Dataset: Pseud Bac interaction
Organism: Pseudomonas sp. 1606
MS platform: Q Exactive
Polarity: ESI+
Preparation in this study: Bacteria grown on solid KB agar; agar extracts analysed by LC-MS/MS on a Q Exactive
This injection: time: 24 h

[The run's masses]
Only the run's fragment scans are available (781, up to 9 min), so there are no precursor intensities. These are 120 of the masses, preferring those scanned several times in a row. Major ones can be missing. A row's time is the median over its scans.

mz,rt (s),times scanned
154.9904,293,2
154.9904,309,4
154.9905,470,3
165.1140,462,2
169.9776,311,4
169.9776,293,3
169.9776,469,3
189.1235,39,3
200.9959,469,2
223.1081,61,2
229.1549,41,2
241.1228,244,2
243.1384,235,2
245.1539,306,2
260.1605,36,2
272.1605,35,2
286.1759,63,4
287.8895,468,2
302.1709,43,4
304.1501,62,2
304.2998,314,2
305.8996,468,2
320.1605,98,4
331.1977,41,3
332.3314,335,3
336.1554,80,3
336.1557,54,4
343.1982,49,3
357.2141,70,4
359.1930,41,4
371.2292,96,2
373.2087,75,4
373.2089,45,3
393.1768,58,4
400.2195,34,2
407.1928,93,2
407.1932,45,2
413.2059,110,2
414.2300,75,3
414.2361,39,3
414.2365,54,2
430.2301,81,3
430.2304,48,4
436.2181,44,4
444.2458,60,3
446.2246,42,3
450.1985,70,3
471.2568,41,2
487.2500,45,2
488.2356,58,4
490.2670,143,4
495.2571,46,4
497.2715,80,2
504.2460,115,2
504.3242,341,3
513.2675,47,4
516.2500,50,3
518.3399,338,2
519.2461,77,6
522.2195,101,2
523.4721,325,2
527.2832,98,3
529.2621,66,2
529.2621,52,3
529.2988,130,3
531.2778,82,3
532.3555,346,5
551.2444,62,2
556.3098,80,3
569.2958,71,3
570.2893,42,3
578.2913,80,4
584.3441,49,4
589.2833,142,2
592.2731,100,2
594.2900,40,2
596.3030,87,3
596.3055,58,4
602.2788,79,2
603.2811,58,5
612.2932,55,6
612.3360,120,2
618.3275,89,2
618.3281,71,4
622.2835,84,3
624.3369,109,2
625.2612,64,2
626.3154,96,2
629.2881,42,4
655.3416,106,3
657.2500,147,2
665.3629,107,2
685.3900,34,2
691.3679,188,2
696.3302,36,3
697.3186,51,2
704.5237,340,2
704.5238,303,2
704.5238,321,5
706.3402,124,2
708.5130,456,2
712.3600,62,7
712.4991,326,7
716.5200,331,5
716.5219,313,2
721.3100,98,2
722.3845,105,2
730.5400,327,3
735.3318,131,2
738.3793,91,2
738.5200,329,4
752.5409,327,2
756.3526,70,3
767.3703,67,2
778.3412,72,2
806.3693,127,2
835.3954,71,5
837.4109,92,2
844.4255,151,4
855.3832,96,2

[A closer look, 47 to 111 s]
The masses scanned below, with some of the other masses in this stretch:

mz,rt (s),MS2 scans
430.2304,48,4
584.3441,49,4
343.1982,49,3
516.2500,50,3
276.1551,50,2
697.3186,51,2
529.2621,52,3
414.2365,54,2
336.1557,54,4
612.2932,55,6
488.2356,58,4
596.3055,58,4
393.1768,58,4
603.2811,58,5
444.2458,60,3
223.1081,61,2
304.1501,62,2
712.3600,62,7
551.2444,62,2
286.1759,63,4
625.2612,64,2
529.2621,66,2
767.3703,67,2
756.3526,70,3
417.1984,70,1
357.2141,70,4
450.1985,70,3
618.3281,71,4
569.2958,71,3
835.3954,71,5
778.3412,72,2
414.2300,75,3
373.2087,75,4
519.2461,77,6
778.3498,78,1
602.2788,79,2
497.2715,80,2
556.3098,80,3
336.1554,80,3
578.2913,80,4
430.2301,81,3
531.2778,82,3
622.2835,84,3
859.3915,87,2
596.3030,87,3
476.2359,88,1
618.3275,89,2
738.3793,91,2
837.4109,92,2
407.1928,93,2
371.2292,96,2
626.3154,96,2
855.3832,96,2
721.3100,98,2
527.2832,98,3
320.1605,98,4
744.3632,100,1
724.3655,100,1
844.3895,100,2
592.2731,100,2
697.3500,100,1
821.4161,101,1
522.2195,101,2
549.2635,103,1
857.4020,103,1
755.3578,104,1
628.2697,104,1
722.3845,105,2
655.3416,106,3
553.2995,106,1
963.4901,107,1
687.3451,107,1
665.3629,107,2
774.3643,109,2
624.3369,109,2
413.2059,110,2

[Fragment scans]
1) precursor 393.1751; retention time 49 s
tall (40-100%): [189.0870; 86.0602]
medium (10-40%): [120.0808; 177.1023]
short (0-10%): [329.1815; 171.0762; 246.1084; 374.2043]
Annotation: Likely formula C18H24N4O6 ([M+H]+, ion C18H25N4O6+).
Annotated peaks: 86.0602 C4H8NO+; 120.0808 C8H10N+; 177.1023 C10H13N2O+; 189.0870 C7H13N2O4+
Chance of each structure for C18H24N4O6 [M+H]+: NC(Cc1ccccc1)C(=O)NCC(=O)N1CC(O)CC1C(=O)NCC(=O)O (in silico): 0.19; NCC(=O)NC(Cc1ccccc1)C(=O)N1CC(O)CC1C(=O)NCC(=O)O (in silico): 0.03; other: 0.78

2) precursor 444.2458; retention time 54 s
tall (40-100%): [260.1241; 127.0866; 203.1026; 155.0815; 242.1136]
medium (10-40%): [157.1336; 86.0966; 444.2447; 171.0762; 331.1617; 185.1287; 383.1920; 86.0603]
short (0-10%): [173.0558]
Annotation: Likely formula C19H33N5O7 ([M+H]+, ion C19H34N5O7+). Class: Polypeptides.
Annotated peaks: 86.0603 C4H8NO+; 86.0966 C5H12N+; 127.0866 C6H11N2O+; 155.0815 C7H11N2O2+; 157.1336 C8H17N2O+; 171.0762 C7H11N2O3+; 173.0558 C6H9N2O4+; 185.1287 C9H17N2O2+; 203.1026 C8H15N2O4+; 242.1136 C10H16N3O4+; 260.1241 C10H18N3O5+; 331.1617 C13H23N4O6+; 383.1920 C17H27N4O6+; 444.2447 C19H34N5O7+ precursor

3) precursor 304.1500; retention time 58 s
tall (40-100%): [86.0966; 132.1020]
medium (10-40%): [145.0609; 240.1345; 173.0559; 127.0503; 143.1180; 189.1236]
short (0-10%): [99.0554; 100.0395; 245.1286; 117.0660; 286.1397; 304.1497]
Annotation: Likely formula C12H21N3O6 ([M+H]+, ion C12H22N3O6+).
Annotated peaks: 86.0966 C5H12N+; 99.0554 C4H7N2O+; 100.0395 C4H6NO2+; 117.0660 C4H9N2O2+; 127.0503 C5H7N2O2+; 132.1020 C6H14NO2+; 143.1180 C7H15N2O+; 145.0609 C5H9N2O3+; 173.0559 C6H9N2O4+; 189.1236 C8H17N2O3+; 240.1345 C11H18N3O3+; 286.1397 C12H20N3O5+; 304.1497 C12H22N3O6+ precursor
Chance of each structure for C12H21N3O6 [M+H]+: Asp-Gly-Leu, CC(C)CC(NC(=O)CNC(=O)C(N)CC(=O)O)C(=O)O: 0.17; Asp-Gly-Ile, CCC(C)C(NC(=O)CNC(=O)C(N)CC(=O)O)C(=O)O: 0.09; other: 0.74

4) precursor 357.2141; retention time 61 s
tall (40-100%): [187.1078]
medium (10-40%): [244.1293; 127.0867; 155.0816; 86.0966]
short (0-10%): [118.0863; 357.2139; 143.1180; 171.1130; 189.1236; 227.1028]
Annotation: Likely formula C16H28N4O5 ([M+H]+, ion C16H29N4O5+). Class: Polypeptides.
Annotated peaks: 86.0966 C5H12N+; 118.0863 C5H12NO2+; 127.0867 C6H11N2O+; 155.0816 C7H11N2O2+; 187.1078 C8H15N2O3+; 244.1293 C10H18N3O4+; 357.2139 C16H29N4O5+ precursor
Chance of each structure for C16H28N4O5 [M+H]+: CC(C)CC(N)C(=O)NCC(=O)N1CCCC1C(=O)NC(C)C(=O)O (in silico): 0.09; CCC(C)C(N)C(=O)NCC(=O)N1CCCC1C(=O)NC(C)C(=O)O (in silico): 0.08; other: 0.83

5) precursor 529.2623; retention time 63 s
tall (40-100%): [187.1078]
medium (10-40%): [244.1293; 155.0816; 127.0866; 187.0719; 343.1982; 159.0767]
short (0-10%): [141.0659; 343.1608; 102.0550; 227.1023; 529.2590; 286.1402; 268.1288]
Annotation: Likely formula C22H36N6O9 ([M+H]+, ion C22H37N6O9+). Class: Polypeptides.
Annotated peaks: 127.0866 C6H11N2O+; 141.0659 C6H9N2O2+; 155.0816 C7H11N2O2+; 159.0767 C6H11N2O3+; 187.1078 C8H15N2O3+; 244.1293 C10H18N3O4+; 343.1982 C15H27N4O5+; 529.2590 C22H37N6O9+ precursor
Chance of each structure for C22H36N6O9 [M+H]+: CC(NC(=O)C1CCCN1C(=O)CNC(=O)C(NC(=O)C(CCC(=O)O)NC(=O)CN)C(C)C)C(=O)O (in silico): 0.14; other: 0.86

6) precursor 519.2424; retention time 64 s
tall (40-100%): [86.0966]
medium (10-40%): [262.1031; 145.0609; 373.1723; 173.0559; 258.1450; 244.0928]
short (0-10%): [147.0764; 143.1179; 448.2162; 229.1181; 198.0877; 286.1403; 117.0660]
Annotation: Likely formula C20H34N6O10 ([M+H]+, ion C20H35N6O10+). Class: Polypeptides.
Annotated peaks: 86.0966 C5H12N+; 117.0660 C4H9N2O2+; 143.1179 C7H15N2O+; 145.0609 C5H9N2O3+; 147.0764 C5H11N2O3+; 173.0559 C6H9N2O4+; 198.0877 C8H12N3O3+; 229.1181 C10H17N2O4+; 244.0928 C9H14N3O5+; 258.1450 C11H20N3O4+; 262.1031 C9H16N3O6+; 286.1403 C12H20N3O5+; 373.1723 C15H25N4O7+

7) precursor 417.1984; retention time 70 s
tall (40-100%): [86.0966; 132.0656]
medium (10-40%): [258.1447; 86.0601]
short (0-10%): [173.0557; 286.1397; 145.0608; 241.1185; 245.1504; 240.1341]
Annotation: Likely formula C17H28N4O8 ([M+H]+, ion C17H29N4O8+).
Annotated peaks: 86.0601 C4H8NO+; 86.0966 C5H12N+; 132.0656 C5H10NO3+; 145.0608 C5H9N2O3+; 173.0557 C6H9N2O4+; 241.1185 C11H17N2O4+; 258.1447 C11H20N3O4+; 286.1397 C12H20N3O5+
Chance of each structure for C17H28N4O8 [M+H]+: CCC(C)C(NC(=O)C(CC(=O)O)NC(=O)CN)C(=O)N1CC(O)CC1C(=O)O (in silico): 0.15; CC(C)CC(NC(=O)C(CC(=O)O)NC(=O)CN)C(=O)N1CC(O)CC1C(=O)O (in silico): 0.04; other: 0.81

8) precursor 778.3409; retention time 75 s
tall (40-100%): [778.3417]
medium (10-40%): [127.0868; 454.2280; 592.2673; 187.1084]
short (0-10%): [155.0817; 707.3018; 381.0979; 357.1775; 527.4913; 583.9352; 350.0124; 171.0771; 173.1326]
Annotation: Small ions: 173.1326 C13H17+, 155.0817 C7H11N2O2+, 127.0868 C6H11N2O+. Formula: undetermined. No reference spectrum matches.

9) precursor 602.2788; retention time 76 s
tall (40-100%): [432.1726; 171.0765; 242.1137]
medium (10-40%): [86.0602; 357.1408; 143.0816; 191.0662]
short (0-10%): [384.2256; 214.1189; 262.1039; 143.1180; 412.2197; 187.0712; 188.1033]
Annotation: Likely formula C24H39N7O11 ([M+H]+, ion C24H40N7O11+).
Annotated peaks: 86.0602 C4H8NO+; 143.0816 C6H11N2O2+; 143.1180 C7H15N2O+; 171.0765 C7H11N2O3+; 187.0712 C7H11N2O4+; 188.1033 C7H14N3O3+; 191.0662 C6H11N2O5+; 214.1189 C9H16N3O3+; 242.1137 C10H16N3O4+; 432.1726 C16H26N5O9+

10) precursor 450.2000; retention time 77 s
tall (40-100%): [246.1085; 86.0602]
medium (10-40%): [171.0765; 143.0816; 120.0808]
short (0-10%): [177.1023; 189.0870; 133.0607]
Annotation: The ion is C20H28N5O7+.
Annotated peaks: 86.0602 C4H8NO+; 120.0808 C8H10N+; 143.0816 C6H11N2O2+; 171.0765 C7H11N2O3+; 177.1023 C10H13N2O+; 246.1085 C9H16N3O5+

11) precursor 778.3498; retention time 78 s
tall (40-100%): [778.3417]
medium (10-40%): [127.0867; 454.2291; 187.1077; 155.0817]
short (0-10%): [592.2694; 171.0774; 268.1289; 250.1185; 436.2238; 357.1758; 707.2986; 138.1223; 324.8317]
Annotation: Small ions: 155.0817 C7H11N2O2+, 127.0867 C6H11N2O+. Formula: undetermined. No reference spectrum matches.

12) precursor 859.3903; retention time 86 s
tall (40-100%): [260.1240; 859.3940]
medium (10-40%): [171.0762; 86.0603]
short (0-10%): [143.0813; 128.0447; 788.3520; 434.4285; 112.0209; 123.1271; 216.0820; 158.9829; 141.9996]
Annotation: Best ion formula, uncertain: C36H56N10NaO13+. This ion alone may not settle the call.
Annotated peaks: 86.0603 C4H8NO+; 143.0813 C6H11N2O2+; 171.0762 C7H11N2O3+; 859.3940 C36H56N10NaO13+ precursor

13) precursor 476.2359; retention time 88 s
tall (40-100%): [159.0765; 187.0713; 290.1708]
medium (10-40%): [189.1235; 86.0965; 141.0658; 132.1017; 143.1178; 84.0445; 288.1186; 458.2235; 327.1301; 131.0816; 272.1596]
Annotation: Neutral losses: H2O to 458.2235. Small ions: 159.0765 C6H11N2O3+, 141.0658 C6H9N2O2+, 131.0816 C5H11N2O2+, 86.0965 C5H12N+, 84.0445 C4H6NO+. Formula: undetermined. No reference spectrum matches.

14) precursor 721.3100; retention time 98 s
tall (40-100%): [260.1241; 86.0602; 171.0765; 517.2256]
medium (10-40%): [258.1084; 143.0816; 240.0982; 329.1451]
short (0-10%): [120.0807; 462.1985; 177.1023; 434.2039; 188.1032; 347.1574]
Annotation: Small ions: 171.0765 C7H11N2O3+, 143.0816 C6H11N2O2+, 120.0807 C8H10N+, 86.0602 C4H8NO+. Tentative formulas, best first: C38H49N4O6S2+ 0.38. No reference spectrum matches.

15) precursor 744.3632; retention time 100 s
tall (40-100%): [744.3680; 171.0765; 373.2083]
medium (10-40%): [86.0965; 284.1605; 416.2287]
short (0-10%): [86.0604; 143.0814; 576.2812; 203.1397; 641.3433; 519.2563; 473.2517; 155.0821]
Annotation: Best ion formula, uncertain: C32H51N9NaO10+. This ion alone may not settle the call.
Annotated peaks: 86.0604 C4H8NO+; 86.0965 C5H12N+; 143.0814 C6H11N2O2+; 155.0821 C7H11N2O2+; 171.0765 C7H11N2O3+; 203.1397 C9H19N2O3+; 641.3433 C31H45N8O7+; 744.3680 C32H51N9NaO10+ precursor

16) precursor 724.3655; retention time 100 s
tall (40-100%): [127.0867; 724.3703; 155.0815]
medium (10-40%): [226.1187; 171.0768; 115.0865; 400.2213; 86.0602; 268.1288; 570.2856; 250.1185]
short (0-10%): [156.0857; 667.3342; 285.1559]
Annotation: Small ions: 171.0768 C7H11N2O3+, 155.0815 C7H11N2O2+, 127.0867 C6H11N2O+, 115.0865 C5H11N2O+, 86.0602 C4H8NO+. Formula: undetermined. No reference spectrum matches.

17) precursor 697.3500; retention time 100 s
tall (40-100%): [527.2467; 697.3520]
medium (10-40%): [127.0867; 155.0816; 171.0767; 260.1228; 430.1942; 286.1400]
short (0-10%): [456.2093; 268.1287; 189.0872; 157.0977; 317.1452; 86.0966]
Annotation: Likely formula C30H48N8O11 ([M+H]+, ion C30H49N8O11+). Class: Polypeptides.
Annotated peaks: 86.0966 C5H12N+; 127.0867 C6H11N2O+; 155.0816 C7H11N2O2+; 157.0977 C7H13N2O2+; 171.0767 C7H11N2O3+; 189.0872 C7H13N2O4+; 260.1228 C8H16N6O4+•; 268.1287 C12H18N3O4+; 430.1942 C17H28N5O8+; 456.2093 C19H30N5O8+; 697.3520 C30H49N8O11+ precursor

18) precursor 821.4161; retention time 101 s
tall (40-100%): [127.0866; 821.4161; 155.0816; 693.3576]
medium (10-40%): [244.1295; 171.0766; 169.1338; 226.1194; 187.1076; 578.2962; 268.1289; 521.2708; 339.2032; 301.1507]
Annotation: Small ions: 171.0766 C7H11N2O3+, 169.1338 C9H17N2O+, 155.0816 C7H11N2O2+, 127.0866 C6H11N2O+. Formula: undetermined. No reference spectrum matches.

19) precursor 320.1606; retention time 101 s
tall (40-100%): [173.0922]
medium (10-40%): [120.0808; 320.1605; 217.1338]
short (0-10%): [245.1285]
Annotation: [M+H]+ of C16H21N3O4; probably Phe-Pro-Gly, NC(Cc1ccccc1)C(=O)N1CCCC1C(=O)NCC(=O)O or a near isomer. Class: Carboxylic acids and derivatives.
Annotated peaks: 120.0808 C8H10N+; 173.0922 C7H13N2O3+; 217.1338 C13H17N2O+; 245.1285 C14H17N2O2+; 320.1605 C16H22N3O4+ precursor

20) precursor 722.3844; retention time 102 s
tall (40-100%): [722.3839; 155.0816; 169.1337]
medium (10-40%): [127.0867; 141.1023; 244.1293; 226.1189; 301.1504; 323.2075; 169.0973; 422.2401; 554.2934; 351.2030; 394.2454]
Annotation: Likely formula C32H51N9O10 ([M+H]+, ion C32H52N9O10+).
Annotated peaks: 127.0867 C6H11N2O+; 141.1023 C7H13N2O+; 155.0816 C7H11N2O2+; 169.0973 C8H13N2O2+; 169.1337 C9H17N2O+; 226.1189 C10H16N3O3+; 244.1293 C10H18N3O4+; 554.2934 C24H40N7O8+; 722.3839 C32H52N9O10+ precursor

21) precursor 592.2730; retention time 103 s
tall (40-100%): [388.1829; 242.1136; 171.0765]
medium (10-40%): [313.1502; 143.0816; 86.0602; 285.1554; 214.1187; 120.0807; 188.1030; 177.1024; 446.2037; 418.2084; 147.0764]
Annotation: Likely formula C26H37N7O9 ([M+H]+, ion C26H38N7O9+).
Annotated peaks: 86.0602 C4H8NO+; 120.0807 C8H10N+; 143.0816 C6H11N2O2+; 147.0764 C5H11N2O3+; 171.0765 C7H11N2O3+; 177.1024 C10H13N2O+; 188.1030 C7H14N3O3+; 214.1187 C9H16N3O3+; 242.1136 C10H16N3O4+; 388.1829 C15H26N5O7+; 446.2037 C21H28N5O6+
Chance of each structure for C26H37N7O9 [M+H]+: CC(NC(=O)CNC(=O)C1CC(O)CN1C(=O)C(Cc1ccccc1)NC(=O)CN)C(=O)NC(C)C(=O)NCC(=O)O (in silico): 0.15; other: 0.85

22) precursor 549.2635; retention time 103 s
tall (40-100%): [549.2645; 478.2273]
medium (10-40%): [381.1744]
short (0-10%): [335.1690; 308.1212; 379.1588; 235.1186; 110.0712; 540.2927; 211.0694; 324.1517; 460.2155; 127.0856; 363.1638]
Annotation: Likely formula C23H38N6O8 ([M+Na]+, ion C23H38N6NaO8+). This ion alone may not settle the call.
Annotated peaks: 110.0712 C5H8N3+; 478.2273 C20H33N5NaO7+; 549.2645 C23H38N6NaO8+ precursor

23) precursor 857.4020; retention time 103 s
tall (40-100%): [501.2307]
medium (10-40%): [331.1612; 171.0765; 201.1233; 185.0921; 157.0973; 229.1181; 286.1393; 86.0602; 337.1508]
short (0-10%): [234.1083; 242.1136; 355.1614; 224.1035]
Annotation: Likely formula C35H56N10O15 ([M+H]+, ion C35H57N10O15+).
Annotated peaks: 86.0602 C4H8NO+; 157.0973 C7H13N2O2+; 171.0765 C7H11N2O3+; 185.0921 C8H13N2O3+; 201.1233 C9H17N2O3+; 224.1035 C10H14N3O3+; 229.1181 C10H17N2O4+; 234.1083 C8H16N3O5+; 242.1136 C10H16N3O4+; 286.1393 C12H20N3O5+

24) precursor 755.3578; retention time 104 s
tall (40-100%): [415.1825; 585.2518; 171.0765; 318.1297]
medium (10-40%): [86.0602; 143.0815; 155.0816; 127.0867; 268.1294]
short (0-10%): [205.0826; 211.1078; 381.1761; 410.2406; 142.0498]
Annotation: Small ions: 171.0765 C7H11N2O3+, 155.0816 C7H11N2O2+, 143.0815 C6H11N2O2+, 127.0867 C6H11N2O+, 86.0602 C4H8NO+. Tentative formulas, best first: C31H55N4O17+ 0.08. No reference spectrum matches.

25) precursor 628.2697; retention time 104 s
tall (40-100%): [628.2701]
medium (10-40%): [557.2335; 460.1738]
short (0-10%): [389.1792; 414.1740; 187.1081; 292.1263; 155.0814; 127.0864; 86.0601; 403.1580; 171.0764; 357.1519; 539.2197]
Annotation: Best ion formula, uncertain: C27H39N7NaO9+.
Annotated peaks: 86.0601 C4H8NO+; 127.0864 C6H11N2O+; 155.0814 C7H11N2O2+; 187.1081 C8H15N2O3+; 628.2701 C27H39N7NaO9+ precursor
Chance of each structure for C27H39N7O9 [M+Na]+: CC(NC(=O)C1CCCN1C(=O)CNC(=O)C1CCCN1C(=O)C1CCCN1C(=O)CNC(=O)C1CCC(=O)N1)C(=O)O (in silico): 0.16; other: 0.84

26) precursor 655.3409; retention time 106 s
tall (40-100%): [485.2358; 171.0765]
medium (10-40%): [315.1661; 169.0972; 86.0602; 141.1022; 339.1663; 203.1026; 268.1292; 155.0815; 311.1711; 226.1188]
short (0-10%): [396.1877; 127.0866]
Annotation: Likely formula C28H46N8O10 ([M+H]+, ion C28H47N8O10+).
Annotated peaks: 86.0602 C4H8NO+; 127.0866 C6H11N2O+; 141.1022 C7H13N2O+; 155.0815 C7H11N2O2+; 169.0972 C8H13N2O2+; 171.0765 C7H11N2O3+; 203.1026 C8H15N2O4+; 226.1188 C10H16N3O3+; 268.1292 C12H18N3O4+; 485.2358 C20H33N6O8+

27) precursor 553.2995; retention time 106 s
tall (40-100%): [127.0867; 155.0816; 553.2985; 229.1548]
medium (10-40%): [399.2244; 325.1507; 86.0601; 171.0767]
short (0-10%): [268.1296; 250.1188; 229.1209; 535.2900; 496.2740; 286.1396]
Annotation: Likely formula C25H40N6O8 ([M+H]+, ion C25H41N6O8+).
Annotated peaks: 86.0601 C4H8NO+; 127.0867 C6H11N2O+; 155.0816 C7H11N2O2+; 171.0767 C7H11N2O3+; 229.1548 C11H21N2O3+; 250.1188 C12H16N3O3+; 268.1296 C12H18N3O4+; 286.1396 C12H20N3O5+; 325.1507 C14H21N4O5+; 399.2244 C18H31N4O6+; 535.2900 C25H39N6O7+; 553.2985 C25H41N6O8+ precursor

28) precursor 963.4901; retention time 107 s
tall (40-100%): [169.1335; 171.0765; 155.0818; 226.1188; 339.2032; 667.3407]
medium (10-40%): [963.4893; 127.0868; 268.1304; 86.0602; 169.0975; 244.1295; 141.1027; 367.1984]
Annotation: Best ion formula, uncertain: C42H67N12O14+.
Annotated peaks: 86.0602 C4H8NO+; 127.0868 C6H11N2O+; 141.1027 C7H13N2O+; 155.0818 C7H11N2O2+; 169.0975 C8H13N2O2+; 169.1335 C9H17N2O+; 171.0765 C7H11N2O3+; 226.1188 C10H16N3O3+; 244.1295 C10H18N3O4+; 963.4893 C42H67N12O14+ precursor

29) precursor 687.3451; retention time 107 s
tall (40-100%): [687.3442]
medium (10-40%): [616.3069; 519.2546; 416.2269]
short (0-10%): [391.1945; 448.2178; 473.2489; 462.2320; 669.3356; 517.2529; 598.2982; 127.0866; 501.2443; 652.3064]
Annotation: Likely formula C30H48N8O9 ([M+Na]+, ion C30H48N8NaO9+).
Annotated peaks: 127.0866 C6H11N2O+; 669.3356 C30H46N8NaO8+; 687.3442 C30H48N8NaO9+ precursor

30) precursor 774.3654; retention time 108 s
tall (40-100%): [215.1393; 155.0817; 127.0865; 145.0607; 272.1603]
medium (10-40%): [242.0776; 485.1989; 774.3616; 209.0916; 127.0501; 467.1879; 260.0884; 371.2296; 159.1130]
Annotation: Small ions: 159.1130 C7H15N2O2+, 155.0817 C7H11N2O2+, 145.0607 C5H9N2O3+, 127.0865 C6H11N2O+, 127.0501 C5H7N2O2+. Formula: undetermined. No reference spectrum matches.

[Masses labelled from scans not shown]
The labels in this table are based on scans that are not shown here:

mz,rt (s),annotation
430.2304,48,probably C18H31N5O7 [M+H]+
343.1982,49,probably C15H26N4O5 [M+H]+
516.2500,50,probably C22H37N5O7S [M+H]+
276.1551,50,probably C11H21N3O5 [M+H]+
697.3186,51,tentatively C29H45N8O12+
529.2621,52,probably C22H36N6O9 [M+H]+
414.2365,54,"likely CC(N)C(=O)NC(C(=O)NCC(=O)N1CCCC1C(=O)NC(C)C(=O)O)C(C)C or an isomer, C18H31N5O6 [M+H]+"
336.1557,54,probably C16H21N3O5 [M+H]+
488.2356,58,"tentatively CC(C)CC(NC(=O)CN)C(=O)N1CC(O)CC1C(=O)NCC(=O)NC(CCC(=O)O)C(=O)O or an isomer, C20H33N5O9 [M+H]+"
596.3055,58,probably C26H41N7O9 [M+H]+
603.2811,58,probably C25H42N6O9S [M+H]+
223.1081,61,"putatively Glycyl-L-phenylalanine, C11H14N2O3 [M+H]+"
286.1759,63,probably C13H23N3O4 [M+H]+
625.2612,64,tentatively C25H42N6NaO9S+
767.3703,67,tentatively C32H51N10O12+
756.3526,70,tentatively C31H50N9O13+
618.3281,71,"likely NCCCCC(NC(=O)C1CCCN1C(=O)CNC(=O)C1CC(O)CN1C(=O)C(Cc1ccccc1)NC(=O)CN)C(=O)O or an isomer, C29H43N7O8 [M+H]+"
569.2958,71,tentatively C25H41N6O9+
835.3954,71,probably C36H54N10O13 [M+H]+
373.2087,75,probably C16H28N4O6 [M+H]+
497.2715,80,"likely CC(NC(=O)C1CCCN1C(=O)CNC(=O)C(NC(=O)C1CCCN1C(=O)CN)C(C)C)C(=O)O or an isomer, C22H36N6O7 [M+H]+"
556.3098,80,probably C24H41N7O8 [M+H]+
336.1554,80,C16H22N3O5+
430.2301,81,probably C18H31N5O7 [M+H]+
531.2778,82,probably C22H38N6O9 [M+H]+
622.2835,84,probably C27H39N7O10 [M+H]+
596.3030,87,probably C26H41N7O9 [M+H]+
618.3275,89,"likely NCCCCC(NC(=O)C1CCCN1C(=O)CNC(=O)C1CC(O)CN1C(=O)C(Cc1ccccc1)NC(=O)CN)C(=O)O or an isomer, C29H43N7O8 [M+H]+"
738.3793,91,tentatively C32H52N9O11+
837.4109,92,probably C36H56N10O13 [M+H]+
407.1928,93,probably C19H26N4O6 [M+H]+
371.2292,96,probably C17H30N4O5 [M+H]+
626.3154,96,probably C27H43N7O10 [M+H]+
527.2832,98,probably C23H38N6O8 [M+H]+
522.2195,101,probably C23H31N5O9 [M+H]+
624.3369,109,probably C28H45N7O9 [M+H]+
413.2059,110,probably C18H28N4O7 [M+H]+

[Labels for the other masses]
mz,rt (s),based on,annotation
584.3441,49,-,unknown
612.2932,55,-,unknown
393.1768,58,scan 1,probably C18H24N4O6 [M+H]+
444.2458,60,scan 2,probably C19H33N5O7 [M+H]+
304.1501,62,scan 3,probably C12H21N3O6 [M+H]+
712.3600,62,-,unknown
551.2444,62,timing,probably [M+Na]+ of the molecule that gives 529.2621 (C22H36N6O9)
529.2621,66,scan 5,probably C22H36N6O9 [M+H]+
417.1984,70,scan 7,probably C17H28N4O8 [M+H]+
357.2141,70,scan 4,probably C16H28N4O5 [M+H]+
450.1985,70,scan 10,C20H28N5O7+
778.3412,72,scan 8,unknown
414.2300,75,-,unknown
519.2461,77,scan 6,probably C20H34N6O10 [M+H]+
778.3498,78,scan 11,unknown
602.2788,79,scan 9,probably C24H39N7O11 [M+H]+
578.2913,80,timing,probably [M+Na]+ of the molecule that gives 556.3098 (C24H41N7O8)
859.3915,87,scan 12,tentatively C36H56N10NaO13+
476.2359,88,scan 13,unknown
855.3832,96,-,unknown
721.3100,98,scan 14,unknown
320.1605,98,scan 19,"likely Phe-Pro-Gly or an isomer, C16H21N3O4 [M+H]+"
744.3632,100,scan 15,tentatively C32H51N9NaO10+
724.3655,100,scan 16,unknown
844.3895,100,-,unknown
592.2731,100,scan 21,probably C26H37N7O9 [M+H]+
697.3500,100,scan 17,probably C30H48N8O11 [M+H]+
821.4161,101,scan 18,unknown
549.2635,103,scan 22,probably C23H38N6O8 [M+Na]+
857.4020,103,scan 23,probably C35H56N10O15 [M+H]+
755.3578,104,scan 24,unknown
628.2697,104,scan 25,tentatively C27H39N7NaO9+
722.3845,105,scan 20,probably C32H51N9O10 [M+H]+
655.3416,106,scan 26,probably C28H46N8O10 [M+H]+
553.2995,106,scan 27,probably C25H40N6O8 [M+H]+
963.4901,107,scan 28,tentatively C42H67N12O14+
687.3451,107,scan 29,probably C30H48N8O9 [M+Na]+
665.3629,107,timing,probably [M+H]+ of the molecule that gives 687.3451 (C30H48N8O9)
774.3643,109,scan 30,unknown

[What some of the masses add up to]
- At 66 s, 2 masses probably come from one molecule, C22H36N6O9: 529.2621 [M+H]+ and 551.2444 [M+Na]+.
- At 80 s, 2 masses probably come from one molecule, C24H41N7O8: 556.3098 [M+H]+ and 578.2913 [M+Na]+.
- At 107 s, 2 masses probably come from one molecule, C30H48N8O9: 687.3451 [M+Na]+ and 665.3629 [M+H]+.